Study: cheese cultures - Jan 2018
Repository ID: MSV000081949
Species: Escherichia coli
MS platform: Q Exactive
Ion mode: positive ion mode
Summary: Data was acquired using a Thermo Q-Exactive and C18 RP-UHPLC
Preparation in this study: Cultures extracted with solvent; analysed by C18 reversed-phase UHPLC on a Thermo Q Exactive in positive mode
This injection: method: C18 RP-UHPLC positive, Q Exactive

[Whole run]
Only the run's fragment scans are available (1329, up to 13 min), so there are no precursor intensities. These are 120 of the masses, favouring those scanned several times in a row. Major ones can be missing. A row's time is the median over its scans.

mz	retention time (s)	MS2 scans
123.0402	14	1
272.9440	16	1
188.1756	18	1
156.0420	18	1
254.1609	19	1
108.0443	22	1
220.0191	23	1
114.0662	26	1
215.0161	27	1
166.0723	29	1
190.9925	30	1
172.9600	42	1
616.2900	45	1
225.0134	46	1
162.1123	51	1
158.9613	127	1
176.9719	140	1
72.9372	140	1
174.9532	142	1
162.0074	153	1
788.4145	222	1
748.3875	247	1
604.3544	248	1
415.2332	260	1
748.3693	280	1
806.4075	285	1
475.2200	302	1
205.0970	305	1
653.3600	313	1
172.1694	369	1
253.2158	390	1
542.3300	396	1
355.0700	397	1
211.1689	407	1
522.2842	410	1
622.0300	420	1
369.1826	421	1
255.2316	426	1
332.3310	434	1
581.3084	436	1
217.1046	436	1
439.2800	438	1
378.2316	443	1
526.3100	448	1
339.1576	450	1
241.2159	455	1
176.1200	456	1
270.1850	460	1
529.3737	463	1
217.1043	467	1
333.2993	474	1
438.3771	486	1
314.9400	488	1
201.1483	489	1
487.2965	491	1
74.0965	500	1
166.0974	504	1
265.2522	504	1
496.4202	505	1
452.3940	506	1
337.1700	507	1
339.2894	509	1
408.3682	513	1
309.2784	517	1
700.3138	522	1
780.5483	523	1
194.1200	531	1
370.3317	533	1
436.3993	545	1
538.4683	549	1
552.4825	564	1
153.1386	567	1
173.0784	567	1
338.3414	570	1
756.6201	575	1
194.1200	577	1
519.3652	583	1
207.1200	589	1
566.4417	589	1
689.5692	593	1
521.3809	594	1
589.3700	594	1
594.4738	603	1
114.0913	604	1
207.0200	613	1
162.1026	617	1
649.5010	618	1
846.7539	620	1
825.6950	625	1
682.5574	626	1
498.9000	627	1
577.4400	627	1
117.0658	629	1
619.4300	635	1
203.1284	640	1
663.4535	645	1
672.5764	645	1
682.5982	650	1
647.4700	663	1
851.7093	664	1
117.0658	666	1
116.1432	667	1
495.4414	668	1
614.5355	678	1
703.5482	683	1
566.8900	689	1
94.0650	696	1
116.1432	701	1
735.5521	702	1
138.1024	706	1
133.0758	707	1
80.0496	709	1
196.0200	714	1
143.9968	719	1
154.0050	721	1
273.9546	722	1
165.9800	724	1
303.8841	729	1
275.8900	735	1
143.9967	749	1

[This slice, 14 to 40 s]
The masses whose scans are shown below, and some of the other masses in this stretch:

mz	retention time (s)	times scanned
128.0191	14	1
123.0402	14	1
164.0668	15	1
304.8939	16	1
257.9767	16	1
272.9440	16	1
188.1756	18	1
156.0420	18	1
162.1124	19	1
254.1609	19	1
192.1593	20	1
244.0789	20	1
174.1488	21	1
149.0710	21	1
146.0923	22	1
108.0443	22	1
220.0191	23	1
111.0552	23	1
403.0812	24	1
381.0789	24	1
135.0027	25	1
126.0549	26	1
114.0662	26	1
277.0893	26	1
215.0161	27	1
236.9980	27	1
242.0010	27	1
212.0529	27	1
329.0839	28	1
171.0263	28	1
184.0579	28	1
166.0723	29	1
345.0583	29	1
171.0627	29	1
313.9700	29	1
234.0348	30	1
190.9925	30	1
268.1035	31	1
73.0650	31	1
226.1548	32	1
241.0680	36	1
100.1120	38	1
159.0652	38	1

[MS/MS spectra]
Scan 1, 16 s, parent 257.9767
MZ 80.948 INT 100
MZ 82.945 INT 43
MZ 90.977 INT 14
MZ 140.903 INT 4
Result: Likely inorganic or metal-containing ion. Estimated probability 0.80.

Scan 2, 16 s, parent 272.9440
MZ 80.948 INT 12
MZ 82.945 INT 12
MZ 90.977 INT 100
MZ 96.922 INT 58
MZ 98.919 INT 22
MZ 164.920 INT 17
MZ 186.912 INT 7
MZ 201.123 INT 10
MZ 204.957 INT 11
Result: Likely inorganic or metal-containing ion. Estimated probability 0.80.

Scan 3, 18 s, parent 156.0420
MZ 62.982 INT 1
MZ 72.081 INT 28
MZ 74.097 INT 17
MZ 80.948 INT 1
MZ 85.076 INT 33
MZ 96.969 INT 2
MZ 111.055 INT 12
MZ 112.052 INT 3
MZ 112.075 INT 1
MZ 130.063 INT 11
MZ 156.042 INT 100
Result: Small ions: 72.081 C4H10N+.

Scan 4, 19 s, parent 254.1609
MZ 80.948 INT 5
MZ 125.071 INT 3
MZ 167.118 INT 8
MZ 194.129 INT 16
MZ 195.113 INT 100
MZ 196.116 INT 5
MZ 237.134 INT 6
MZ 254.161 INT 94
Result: [M+H]+ of C11H19N5O2; a weak lead is Verpacamide A, NC(N)=NCCCC1NC(=O)C2CCCN2C1=O or something close to it. Estimated probability 0.60.
Peaks: 167.118 = C9H15N2O+ (C2H5N3O lost); 194.129 = C10H16N3O+ (CH4N2O lost); 195.113 = C10H15N2O2+ (CH5N3 lost); 237.134 = C11H17N4O2+ (NH3 lost); 254.161 = C11H20N5O2+ (precursor)

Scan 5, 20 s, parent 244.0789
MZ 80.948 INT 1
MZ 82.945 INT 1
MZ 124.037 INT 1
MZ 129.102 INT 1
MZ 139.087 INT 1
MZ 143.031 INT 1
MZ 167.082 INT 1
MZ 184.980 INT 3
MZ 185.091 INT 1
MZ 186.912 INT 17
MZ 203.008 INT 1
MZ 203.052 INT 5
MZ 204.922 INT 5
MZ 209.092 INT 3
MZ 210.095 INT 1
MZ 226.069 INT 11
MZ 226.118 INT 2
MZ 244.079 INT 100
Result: Likely formula C8H15NO6 ([M+Na]+, ion C8H15NNaO6+).

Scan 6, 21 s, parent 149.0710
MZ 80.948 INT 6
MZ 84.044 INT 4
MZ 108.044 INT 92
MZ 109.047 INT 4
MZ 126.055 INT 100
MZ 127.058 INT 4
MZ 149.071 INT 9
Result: Composition C8H9N2O+; not identified further. Some main peaks are unassigned, so the spectrum may be mixed.

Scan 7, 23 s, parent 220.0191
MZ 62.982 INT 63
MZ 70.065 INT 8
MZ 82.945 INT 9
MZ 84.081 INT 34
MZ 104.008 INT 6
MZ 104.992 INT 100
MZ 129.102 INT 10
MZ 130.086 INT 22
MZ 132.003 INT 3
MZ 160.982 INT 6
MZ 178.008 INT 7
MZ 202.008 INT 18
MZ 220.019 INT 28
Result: Mass differences fit H2O to 202.008.

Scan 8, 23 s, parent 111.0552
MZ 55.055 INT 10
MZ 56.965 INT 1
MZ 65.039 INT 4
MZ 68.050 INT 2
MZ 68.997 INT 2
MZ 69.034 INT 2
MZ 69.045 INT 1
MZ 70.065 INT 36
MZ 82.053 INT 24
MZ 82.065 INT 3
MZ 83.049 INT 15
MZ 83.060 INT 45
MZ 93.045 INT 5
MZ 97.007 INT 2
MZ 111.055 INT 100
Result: [M+H]+ of C5H6N2O; best candidate, uncertain: Imidazole-4-acetaldehyde, O=CCc1c[nH]cn1. Estimated probability 0.66. Likely class: Azoles. This scan alone may not settle the call.
Peaks: 55.055 = C4H7+ (CN2O lost); 69.034 = C4H5O+ (CH2N2 lost); 83.060 = C4H7N2+ (CO lost); 93.045 = C5H5N2+ (H2O lost); 111.055 = C5H7N2O+ (precursor)
Ranked candidates for C5H6N2O [M+H]+: Imidazole-4-acetaldehyde, O=CCc1c[nH]cn1: 66%; 1,2-dihydropyrazine-2-carbaldehyde, O=CC1C=NC=CN1: 4%; other: 30%

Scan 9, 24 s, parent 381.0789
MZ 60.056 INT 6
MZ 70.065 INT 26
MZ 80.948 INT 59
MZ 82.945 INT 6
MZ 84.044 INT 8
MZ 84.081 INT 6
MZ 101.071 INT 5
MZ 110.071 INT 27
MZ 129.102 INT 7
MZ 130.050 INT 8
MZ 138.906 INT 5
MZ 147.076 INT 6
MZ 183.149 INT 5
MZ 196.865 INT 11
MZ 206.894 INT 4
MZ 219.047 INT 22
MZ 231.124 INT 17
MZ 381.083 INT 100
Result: Small ions: 147.076 C5H11N2O3+, 130.050 C5H8NO3+, 129.102 C6H13N2O+, 110.071 C5H8N3+, 101.071 C4H9N2O+, 84.081 C5H10N+, 84.044 C4H6NO+, 70.065 C4H8N+.

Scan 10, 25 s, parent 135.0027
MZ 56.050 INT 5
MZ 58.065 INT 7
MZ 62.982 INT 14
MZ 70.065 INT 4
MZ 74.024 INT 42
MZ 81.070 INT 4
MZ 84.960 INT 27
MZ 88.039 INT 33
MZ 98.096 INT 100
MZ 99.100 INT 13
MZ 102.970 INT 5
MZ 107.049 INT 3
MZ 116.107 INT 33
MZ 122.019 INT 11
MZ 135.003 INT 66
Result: No confident match or formula.

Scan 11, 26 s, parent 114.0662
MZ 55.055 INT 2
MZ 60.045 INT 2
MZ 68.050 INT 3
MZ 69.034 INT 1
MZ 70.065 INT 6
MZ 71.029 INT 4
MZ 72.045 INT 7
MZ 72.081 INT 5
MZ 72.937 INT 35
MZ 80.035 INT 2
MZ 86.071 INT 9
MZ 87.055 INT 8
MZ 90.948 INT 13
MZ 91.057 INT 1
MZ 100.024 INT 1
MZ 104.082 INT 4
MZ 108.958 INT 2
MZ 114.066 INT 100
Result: Composition C4H8N3O+; not identified further.

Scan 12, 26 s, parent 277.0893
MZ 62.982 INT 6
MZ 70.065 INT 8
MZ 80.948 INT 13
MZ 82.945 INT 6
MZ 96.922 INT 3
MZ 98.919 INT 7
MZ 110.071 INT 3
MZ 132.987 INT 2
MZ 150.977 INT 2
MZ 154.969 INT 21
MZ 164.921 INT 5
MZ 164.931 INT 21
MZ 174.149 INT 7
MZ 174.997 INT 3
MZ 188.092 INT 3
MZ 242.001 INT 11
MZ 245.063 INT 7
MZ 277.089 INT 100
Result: Mass differences fit CH4O to 245.063. Small ions: 70.065 C4H8N+.

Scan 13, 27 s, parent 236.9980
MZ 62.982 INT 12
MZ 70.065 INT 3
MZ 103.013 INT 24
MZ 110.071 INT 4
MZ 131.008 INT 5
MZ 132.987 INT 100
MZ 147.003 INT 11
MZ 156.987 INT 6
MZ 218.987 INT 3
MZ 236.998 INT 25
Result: Formula candidates: C8H10ClO4S+ 0.09.

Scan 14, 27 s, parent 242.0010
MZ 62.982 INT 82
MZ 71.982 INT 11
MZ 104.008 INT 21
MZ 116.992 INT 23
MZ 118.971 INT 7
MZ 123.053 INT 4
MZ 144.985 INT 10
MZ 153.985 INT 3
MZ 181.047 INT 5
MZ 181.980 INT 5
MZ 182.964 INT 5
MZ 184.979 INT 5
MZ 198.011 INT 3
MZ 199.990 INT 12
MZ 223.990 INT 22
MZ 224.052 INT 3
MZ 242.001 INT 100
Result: Mass differences fit H2O to 223.990, C2H2O to 199.990.

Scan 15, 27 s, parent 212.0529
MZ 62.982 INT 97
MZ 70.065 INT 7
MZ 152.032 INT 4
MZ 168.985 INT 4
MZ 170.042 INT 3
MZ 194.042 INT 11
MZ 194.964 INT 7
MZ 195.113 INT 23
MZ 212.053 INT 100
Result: Composition C7H11NNaO5+; not identified further. Another ion of the same compound would help confirm this.

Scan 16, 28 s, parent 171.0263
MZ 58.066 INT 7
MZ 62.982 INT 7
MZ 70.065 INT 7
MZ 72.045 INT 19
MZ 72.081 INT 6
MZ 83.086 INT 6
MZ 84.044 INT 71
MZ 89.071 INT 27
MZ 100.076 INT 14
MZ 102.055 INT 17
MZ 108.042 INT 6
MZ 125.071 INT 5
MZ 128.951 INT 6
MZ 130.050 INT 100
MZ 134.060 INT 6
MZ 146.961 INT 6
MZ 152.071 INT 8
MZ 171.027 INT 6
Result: Unassigned.

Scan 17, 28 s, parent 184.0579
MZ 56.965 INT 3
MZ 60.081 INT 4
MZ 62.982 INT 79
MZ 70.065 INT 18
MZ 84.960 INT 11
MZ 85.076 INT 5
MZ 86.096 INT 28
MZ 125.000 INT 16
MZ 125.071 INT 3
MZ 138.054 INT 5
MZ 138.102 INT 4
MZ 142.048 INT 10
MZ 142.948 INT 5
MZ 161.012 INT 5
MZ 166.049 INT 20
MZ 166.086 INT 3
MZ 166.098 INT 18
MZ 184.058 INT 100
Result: Best ion formula, uncertain: C6H11NNaO4+. Another ion of the same compound would help confirm this.

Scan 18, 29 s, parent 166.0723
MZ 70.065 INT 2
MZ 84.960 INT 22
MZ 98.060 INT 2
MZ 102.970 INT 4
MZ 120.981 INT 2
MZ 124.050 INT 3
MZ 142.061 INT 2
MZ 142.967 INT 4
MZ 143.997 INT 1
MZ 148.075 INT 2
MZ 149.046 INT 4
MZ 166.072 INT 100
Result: Composition C6H8N5O+; not identified further.

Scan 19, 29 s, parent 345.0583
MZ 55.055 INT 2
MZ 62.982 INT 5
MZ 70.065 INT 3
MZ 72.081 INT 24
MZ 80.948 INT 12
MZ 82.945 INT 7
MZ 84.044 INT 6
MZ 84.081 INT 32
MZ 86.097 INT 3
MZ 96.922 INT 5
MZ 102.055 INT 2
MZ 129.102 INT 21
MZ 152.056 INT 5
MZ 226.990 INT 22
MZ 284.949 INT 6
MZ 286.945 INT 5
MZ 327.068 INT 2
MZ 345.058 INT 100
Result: Small ions: 129.102 C6H13N2O+, 102.055 C4H8NO2+, 86.097 C5H12N+, 84.081 C5H10N+, 84.044 C4H6NO+, 72.081 C4H10N+, 70.065 C4H8N+, 55.055 C4H7+.

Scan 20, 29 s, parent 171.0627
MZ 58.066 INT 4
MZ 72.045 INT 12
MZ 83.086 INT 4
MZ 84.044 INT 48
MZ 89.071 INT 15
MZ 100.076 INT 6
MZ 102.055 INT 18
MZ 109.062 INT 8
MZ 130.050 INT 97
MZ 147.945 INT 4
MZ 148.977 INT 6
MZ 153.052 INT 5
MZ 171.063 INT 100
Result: Best ion formula, uncertain: C6H12NaO4+. The call may need more than this one scan. Some main peaks are unassigned, so the spectrum may be mixed.

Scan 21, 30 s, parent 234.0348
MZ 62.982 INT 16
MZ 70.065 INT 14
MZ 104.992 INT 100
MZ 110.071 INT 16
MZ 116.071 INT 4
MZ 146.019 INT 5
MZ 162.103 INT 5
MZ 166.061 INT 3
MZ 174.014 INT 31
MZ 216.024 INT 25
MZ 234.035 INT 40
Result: Formula candidates: C8H13NO3PS+ 0.21. Mass differences fit H2O to 216.024, C2H4O2 to 174.014, C5H7NO3 to 104.992.

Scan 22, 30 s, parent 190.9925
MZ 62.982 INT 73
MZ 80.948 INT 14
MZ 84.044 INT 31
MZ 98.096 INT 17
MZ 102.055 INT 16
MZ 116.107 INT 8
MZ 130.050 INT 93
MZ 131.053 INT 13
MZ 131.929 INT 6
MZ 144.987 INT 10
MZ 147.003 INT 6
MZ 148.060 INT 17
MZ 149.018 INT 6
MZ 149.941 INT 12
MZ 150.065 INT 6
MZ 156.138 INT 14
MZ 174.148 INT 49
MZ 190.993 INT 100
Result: Mass differences fit CH2O2 to 144.987.

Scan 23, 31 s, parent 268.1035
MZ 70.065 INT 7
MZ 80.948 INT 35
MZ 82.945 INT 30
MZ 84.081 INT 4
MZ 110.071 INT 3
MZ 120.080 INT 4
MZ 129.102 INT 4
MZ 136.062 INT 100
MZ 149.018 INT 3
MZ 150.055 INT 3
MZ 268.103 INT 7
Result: [M+H]+ of C10H13N5O4; a weak lead is Adenosine, Nc1ncnc2c1ncn2C1OC(CO)C(O)C1O or something close to it. Estimated probability 0.56.
Peaks: 70.065 = C4H8N+ (C6H6N4O4 lost); 136.062 = C5H6N5+ (C5H8O4 lost); 268.103 = C10H14N5O4+ (precursor)
Ranked candidates for C10H13N5O4 [M+H]+: Adenosine, Nc1ncnc2c1ncn2C1OC(CO)C(O)C1O: 28%; other: 72%

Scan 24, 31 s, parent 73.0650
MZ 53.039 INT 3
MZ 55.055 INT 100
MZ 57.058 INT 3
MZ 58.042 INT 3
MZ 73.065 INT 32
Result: Best ion formula, uncertain: C4H9O+. Estimated probability 0.83.
Peaks: 55.055 = C4H7+ (H2O lost); 73.065 = C4H9O+ (precursor)
Ranked candidates for C4H8O [M+H]+: 2-methylpropanal, CC(C)C=O: 18%; Butanone, CCC(C)=O: 14%; Butanal, CCCC=O: 6%; other: 62%

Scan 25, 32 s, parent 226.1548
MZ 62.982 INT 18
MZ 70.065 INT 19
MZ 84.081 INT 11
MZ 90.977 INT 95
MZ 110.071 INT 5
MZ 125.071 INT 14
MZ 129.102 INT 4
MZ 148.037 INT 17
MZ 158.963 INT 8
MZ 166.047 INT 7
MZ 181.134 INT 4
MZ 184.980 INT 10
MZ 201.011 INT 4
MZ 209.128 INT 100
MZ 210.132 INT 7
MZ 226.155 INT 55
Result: Composition C11H20N3O2+; not identified further. This scan alone may not settle the call. Estimated probability 0.93.
Peaks: 70.065 = C4H8N+ (C7H12N2O2 lost); 84.081 = C5H10N+ (C6H10N2O2 lost); 110.071 = C5H8N3+ (C6H12O2 lost); 125.071 = C6H9N2O+ (C5H11NO lost); 181.134 = C10H17N2O+ (CH3NO lost); 209.128 = C11H17N2O2+ (NH3 lost); 226.155 = C11H20N3O2+ (precursor)

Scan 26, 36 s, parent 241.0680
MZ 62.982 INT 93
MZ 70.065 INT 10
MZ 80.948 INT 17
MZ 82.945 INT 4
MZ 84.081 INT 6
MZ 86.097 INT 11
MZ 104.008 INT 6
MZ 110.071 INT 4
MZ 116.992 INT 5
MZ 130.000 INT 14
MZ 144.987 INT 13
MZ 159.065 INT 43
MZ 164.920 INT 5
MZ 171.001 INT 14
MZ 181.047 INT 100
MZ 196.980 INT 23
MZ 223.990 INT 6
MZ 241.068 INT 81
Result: Mass differences fit C2H4O2 to 181.047. Small ions: 70.065 C4H8N+.

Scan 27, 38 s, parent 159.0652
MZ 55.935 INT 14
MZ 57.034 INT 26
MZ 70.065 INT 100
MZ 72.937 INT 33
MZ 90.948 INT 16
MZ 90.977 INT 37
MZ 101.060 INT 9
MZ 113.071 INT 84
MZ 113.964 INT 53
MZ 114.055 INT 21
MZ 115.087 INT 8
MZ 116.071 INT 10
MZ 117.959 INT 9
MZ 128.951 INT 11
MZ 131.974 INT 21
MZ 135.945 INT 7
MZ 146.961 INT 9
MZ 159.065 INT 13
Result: Small ions: 114.055 C5H8NO2+, 113.071 C5H9N2O+, 101.060 C5H9O2+, 57.034 C3H5O+.

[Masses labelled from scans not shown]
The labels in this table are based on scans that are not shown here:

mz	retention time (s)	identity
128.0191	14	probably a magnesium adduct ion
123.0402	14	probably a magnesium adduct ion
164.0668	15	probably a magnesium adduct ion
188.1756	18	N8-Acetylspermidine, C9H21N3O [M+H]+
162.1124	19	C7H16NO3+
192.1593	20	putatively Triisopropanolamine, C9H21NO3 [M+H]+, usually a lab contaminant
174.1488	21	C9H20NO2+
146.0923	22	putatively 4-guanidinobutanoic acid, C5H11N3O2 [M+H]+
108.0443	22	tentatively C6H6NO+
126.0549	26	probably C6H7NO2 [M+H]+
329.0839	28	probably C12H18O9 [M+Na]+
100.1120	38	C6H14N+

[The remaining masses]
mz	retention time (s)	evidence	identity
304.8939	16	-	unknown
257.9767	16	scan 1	probably an inorganic or metal-containing ion
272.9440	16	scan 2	probably an inorganic or metal-containing ion
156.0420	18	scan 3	unknown
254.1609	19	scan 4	tentatively Verpacamide A or an isomer, C11H19N5O2 [M+H]+
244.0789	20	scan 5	probably C8H15NO6 [M+Na]+
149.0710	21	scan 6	probably C8H9N2O+ (the spectrum may be mixed)
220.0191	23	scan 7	unknown
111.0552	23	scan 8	tentatively Imidazole-4-acetaldehyde, C5H6N2O [M+H]+
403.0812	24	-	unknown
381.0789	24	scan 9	unknown
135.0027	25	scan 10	unknown
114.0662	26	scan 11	probably C4H8N3O+
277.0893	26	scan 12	unknown
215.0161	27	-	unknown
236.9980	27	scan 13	unknown
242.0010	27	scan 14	unknown
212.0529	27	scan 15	probably C7H11NNaO5+
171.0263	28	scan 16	unknown
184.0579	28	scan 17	tentatively C6H11NNaO4+
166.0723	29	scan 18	probably C6H8N5O+
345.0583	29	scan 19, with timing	probably [M+K]+ of the molecule that gives 329.0839 (C12H18O9)
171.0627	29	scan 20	tentatively C6H12NaO4+ (the spectrum may be mixed)
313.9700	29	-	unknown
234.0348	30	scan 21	unknown
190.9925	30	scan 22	unknown
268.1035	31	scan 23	tentatively Adenosine or an isomer, C10H13N5O4 [M+H]+
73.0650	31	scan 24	tentatively C4H9O+
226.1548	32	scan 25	probably C11H20N3O2+
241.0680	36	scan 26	unknown
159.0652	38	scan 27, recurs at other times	unknown (perhaps background, or a peak's tail)

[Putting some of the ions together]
- At 28 s, 2 masses probably come from one molecule, C12H18O9: 329.0839 [M+Na]+ and 345.0583 [M+K]+.